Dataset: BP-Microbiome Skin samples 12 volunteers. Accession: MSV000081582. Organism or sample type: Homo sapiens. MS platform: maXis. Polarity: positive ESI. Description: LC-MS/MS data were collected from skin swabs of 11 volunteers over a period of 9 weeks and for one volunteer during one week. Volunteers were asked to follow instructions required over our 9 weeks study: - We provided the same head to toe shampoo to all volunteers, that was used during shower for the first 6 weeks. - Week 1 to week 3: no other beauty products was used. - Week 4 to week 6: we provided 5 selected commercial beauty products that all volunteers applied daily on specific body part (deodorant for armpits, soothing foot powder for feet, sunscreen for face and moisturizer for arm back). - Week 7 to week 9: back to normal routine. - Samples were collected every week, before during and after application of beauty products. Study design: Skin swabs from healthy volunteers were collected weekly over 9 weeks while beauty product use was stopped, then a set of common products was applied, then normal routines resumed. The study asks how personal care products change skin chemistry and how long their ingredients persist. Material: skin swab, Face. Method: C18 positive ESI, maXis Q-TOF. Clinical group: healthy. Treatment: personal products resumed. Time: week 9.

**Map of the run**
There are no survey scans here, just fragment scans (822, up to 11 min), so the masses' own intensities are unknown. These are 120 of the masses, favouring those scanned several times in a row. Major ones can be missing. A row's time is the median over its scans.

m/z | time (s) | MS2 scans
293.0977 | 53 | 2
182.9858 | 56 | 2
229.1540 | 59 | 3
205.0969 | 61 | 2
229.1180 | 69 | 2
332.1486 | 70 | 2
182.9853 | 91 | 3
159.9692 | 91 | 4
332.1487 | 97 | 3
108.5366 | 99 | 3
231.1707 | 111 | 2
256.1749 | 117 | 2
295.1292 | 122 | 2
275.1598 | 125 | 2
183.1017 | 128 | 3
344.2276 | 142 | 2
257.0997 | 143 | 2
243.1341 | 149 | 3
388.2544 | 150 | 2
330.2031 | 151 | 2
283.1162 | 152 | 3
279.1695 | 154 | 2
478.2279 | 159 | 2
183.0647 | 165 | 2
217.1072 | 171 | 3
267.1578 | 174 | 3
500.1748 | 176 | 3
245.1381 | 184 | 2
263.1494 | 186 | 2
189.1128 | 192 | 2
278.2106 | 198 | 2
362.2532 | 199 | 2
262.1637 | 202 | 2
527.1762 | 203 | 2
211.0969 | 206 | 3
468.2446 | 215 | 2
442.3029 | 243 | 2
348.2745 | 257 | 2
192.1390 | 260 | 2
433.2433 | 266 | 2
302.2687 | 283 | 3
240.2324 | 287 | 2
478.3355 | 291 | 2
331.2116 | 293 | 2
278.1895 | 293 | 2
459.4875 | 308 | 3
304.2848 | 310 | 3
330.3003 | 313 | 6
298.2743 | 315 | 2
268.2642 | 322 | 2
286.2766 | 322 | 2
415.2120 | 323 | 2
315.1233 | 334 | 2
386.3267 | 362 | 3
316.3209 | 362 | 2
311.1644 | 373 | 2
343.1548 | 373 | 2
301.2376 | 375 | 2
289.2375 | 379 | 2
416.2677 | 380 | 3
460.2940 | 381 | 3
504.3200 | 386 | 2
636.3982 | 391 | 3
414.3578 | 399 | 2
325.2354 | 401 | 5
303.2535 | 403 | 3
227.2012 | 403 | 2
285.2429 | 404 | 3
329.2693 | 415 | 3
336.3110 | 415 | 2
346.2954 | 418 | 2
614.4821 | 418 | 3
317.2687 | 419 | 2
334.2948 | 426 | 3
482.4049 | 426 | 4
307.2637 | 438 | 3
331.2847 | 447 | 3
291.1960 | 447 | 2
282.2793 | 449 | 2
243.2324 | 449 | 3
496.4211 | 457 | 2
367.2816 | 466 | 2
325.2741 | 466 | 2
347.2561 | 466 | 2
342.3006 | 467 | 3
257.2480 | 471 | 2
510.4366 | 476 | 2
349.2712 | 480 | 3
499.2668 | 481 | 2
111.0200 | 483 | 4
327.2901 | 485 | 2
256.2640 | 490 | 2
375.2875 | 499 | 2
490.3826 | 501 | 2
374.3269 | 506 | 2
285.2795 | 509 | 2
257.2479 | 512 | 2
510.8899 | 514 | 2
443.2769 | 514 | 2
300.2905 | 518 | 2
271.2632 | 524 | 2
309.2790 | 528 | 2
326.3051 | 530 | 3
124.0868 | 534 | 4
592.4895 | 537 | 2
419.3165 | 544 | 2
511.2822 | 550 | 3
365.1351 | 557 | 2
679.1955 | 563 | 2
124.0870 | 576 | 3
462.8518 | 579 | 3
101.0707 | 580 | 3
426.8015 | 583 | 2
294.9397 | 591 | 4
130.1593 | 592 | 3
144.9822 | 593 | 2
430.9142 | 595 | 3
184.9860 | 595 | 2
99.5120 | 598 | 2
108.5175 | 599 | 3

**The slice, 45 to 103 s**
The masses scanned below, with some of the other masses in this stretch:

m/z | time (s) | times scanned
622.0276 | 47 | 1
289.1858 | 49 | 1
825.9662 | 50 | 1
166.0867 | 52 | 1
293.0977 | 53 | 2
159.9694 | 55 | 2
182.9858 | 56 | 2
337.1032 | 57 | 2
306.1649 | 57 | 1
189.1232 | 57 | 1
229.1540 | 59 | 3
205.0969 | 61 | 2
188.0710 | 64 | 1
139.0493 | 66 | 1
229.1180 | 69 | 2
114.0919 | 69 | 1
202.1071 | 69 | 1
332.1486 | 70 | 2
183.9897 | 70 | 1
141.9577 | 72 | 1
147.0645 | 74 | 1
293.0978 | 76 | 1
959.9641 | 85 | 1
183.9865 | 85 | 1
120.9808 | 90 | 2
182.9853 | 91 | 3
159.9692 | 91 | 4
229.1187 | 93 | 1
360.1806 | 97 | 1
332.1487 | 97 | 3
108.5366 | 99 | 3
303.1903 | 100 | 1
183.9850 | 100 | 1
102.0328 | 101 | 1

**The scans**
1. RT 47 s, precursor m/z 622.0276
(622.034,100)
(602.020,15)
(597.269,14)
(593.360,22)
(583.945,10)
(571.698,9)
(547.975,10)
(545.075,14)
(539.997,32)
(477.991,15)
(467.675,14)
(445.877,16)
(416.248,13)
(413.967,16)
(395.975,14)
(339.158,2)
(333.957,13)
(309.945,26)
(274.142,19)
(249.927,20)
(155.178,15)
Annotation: Mass differences fit HF to 602.020. By mass alone: 155.178 C11H23+.

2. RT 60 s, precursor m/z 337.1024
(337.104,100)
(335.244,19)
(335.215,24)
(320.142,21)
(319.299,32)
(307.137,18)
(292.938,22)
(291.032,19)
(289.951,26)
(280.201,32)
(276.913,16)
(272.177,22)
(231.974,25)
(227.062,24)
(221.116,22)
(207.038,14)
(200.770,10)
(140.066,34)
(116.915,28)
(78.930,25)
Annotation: Ion formula probably C18H18NaO5+. This ion alone may not settle the call. Much of the strong signal is not assigned to this ion.

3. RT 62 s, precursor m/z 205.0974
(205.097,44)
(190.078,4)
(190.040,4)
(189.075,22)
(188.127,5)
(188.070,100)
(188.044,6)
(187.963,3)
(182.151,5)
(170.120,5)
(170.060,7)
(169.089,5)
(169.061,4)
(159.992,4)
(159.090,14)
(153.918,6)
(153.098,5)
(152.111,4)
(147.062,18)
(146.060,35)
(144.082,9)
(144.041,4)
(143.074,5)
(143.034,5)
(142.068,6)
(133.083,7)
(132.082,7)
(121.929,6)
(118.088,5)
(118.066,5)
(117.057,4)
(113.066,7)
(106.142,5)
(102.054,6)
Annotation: [M+H]+ of C11H12N2O2, probably Tryptophan, NC(Cc1c[nH]c2ccccc12)C(=O)O. This scan alone may not settle the call. (p = 0.87).
Assigned peaks: 102.054 = C4H8NO2+ loss of C7H5N | 118.066 = C8H8N+ (*c1c[nH]c2ccccc12) | 132.082 = C9H10N+ (*Cc1c[nH]c2ccccc12) | 144.082 = C10H10N+ loss of CH3NO2 | 146.060 = C9H8NO+ loss of C2H5NO | 170.060 = C11H8NO+ loss of H2O + NH3 | 188.070 = C11H10NO2+ loss of NH3 | 205.097 = C11H13N2O2+ (precursor)
Possible structures for C11H12N2O2 [M+H]+ (probability): Tryptophan, NC(Cc1c[nH]c2ccccc12)C(=O)O 0.87 | none of these 0.13

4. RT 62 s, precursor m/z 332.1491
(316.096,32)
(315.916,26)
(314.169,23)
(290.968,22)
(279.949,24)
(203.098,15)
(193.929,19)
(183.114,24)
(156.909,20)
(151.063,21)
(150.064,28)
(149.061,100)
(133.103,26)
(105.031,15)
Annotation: The ion is C18H22NO5+. This scan alone may not settle the call. Much of the strong signal is not assigned to this ion.

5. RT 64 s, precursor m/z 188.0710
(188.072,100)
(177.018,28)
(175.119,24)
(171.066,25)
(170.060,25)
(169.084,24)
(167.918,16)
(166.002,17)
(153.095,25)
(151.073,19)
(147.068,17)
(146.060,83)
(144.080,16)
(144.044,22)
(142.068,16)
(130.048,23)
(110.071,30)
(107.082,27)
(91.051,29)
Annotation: Elutes with scan 3, and together they fit one molecule, C11H12N2O2, as [M+H]+ there and [M+H-NH3]+ here. That would make the ion C11H10NO2+.

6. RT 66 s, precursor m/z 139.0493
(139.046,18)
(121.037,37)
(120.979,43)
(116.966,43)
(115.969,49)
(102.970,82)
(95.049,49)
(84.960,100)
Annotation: C6H7N2O2+; most likely C6H6N2O2 as [M+H]+. No structure assigned. Much of the strong signal is not assigned to this ion.

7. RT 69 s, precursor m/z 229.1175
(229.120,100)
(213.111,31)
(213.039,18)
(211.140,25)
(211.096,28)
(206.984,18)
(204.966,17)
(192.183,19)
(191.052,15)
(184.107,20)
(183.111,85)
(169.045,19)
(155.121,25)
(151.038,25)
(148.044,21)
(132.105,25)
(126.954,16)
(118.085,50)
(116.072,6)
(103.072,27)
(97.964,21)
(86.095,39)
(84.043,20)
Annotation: The ion is C10H17N2O4+. This scan alone may not settle the call.

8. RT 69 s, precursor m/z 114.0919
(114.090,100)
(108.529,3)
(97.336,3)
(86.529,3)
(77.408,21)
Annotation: Ion formula probably C6H12NO+. This scan alone may not settle the call.

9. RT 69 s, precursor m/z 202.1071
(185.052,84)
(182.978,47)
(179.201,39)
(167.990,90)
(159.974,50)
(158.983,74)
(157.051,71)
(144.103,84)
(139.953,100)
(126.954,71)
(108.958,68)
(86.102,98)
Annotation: Ion formula probably C9H16NO4+. This ion alone may not settle the call. Much of the strong signal is not assigned to this ion.

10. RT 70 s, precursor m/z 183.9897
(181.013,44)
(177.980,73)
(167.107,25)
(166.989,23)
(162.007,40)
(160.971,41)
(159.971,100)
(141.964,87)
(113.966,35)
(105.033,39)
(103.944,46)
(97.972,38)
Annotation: Reads as inorganic or metal-containing ion. This scan alone may not settle the call. (p = 0.73)

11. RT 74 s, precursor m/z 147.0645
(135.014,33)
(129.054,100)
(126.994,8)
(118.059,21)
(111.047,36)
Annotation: C6H11O4+; most likely C6H10O4 as [M+H]+. No structure assigned. This scan alone may not settle the call. (p = 0.83).
Assigned peaks: 129.054 = C6H9O3+ loss of H2O
Possible structures for C6H10O4 [M+H]+ (probability): adipic acid, O=C(O)CCCCC(=O)O 0.30 | 6-(hydroxymethyl)-3-methyl-1,4-dioxan-2-one, CC1OCC(CO)OC1=O 0.03 | none of these 0.67

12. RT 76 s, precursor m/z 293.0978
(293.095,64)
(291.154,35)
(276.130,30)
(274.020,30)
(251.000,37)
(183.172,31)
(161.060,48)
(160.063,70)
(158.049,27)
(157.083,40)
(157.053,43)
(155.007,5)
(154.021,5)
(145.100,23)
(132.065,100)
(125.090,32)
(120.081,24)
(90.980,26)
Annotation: [M+H]+ of C10H16N2O8, probably EDTA, O=C(O)CN(CCN(CC(=O)O)CC(=O)O)CC(=O)O.

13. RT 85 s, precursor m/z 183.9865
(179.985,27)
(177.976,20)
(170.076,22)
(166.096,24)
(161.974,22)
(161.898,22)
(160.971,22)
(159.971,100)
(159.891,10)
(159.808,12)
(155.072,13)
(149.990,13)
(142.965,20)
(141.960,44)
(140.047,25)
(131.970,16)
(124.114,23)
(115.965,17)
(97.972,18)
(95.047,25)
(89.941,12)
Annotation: Reads as inorganic or metal-containing ion. This scan alone may not settle the call. (p = 0.78)

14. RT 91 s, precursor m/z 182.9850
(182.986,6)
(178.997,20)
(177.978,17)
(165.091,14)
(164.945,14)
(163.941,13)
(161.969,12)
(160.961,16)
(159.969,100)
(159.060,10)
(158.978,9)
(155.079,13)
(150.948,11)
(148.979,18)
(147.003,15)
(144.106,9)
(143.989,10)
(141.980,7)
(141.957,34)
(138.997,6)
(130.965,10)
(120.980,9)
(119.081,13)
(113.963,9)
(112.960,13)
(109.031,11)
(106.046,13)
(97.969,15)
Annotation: Reads as inorganic or metal-containing ion. This scan alone may not settle the call. (p = 0.78)

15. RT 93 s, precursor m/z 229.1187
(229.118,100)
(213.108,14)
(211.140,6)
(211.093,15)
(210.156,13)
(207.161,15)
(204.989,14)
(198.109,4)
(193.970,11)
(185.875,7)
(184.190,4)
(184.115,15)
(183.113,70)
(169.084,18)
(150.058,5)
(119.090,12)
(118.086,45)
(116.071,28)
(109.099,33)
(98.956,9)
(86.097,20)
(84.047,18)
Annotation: [M+H]+ of C10H16N2O4; probably Pyroglutamylvaline, CC(C)C(NC(=O)C1CCC(=O)N1)C(=O)O or a near isomer.

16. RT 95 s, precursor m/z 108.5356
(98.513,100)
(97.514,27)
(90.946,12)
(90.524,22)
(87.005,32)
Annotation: Reads as inorganic or metal-containing ion. This scan alone may not settle the call. (p = 0.75)

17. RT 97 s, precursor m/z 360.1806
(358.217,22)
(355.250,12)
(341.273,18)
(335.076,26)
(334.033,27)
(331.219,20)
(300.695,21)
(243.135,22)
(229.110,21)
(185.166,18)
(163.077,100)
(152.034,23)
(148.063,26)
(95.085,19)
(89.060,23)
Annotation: Ion formula probably C20H26NO5+. This scan alone may not settle the call. Much of the strong signal is not assigned to this ion.

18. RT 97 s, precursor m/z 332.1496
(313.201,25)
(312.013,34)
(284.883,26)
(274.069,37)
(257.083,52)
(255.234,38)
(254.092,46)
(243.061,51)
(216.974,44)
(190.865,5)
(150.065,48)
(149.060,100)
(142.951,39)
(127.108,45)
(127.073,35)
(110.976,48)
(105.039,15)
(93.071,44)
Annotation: Ion formula probably C18H22NO5+. This scan alone may not settle the call. Much of the strong signal is not assigned to this ion.

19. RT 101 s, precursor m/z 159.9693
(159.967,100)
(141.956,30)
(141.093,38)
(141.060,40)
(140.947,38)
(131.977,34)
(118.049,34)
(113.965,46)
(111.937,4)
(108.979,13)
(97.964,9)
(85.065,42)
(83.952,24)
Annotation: Mass differences fit CH2O2 to 113.965.

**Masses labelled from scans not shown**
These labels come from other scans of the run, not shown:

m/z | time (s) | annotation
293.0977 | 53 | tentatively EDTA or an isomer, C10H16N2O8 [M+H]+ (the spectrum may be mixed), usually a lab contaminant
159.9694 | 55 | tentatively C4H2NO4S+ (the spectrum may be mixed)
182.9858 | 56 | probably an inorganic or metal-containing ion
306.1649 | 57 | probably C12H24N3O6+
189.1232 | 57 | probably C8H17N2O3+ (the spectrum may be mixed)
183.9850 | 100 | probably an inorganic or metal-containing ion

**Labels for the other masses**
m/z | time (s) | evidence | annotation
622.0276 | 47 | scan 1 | not assigned
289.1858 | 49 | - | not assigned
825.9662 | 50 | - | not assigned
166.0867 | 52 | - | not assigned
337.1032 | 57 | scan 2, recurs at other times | tentatively C18H18NaO5+ (the spectrum may be mixed) (perhaps background, or a peak's tail)
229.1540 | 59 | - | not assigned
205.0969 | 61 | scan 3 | likely Tryptophan, C11H12N2O2 [M+H]+
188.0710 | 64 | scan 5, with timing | probably [M+H-NH3]+ of the molecule that gives 205.0969 (likely Tryptophan)
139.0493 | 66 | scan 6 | probably C6H6N2O2 [M+H]+ (the spectrum may be mixed)
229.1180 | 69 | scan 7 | probably C10H17N2O4+
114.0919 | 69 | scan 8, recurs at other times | tentatively C6H12NO+ (perhaps background, or a peak's tail)
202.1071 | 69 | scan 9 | tentatively C9H16NO4+ (the spectrum may be mixed)
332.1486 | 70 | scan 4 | probably C18H22NO5+ (the spectrum may be mixed)
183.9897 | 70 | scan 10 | probably an inorganic or metal-containing ion
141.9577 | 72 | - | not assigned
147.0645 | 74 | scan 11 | probably C6H10O4 [M+H]+
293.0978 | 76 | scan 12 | likely EDTA, C10H16N2O8 [M+H]+, usually a lab contaminant
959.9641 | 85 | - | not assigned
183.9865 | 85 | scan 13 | probably an inorganic or metal-containing ion
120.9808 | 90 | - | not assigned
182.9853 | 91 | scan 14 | probably an inorganic or metal-containing ion
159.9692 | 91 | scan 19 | not assigned
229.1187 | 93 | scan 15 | likely Pyroglutamylvaline or an isomer, C10H16N2O4 [M+H]+
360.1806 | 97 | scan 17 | tentatively C20H26NO5+ (the spectrum may be mixed)
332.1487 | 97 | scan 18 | tentatively C18H22NO5+ (the spectrum may be mixed)
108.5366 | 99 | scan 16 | probably an inorganic or metal-containing ion
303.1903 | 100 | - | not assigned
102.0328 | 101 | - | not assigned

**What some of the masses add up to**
- At 61 s, 2 masses probably come from one molecule, likely Tryptophan (C11H12N2O2): 205.0969 [M+H]+ and 188.0710 [M+H-NH3]+.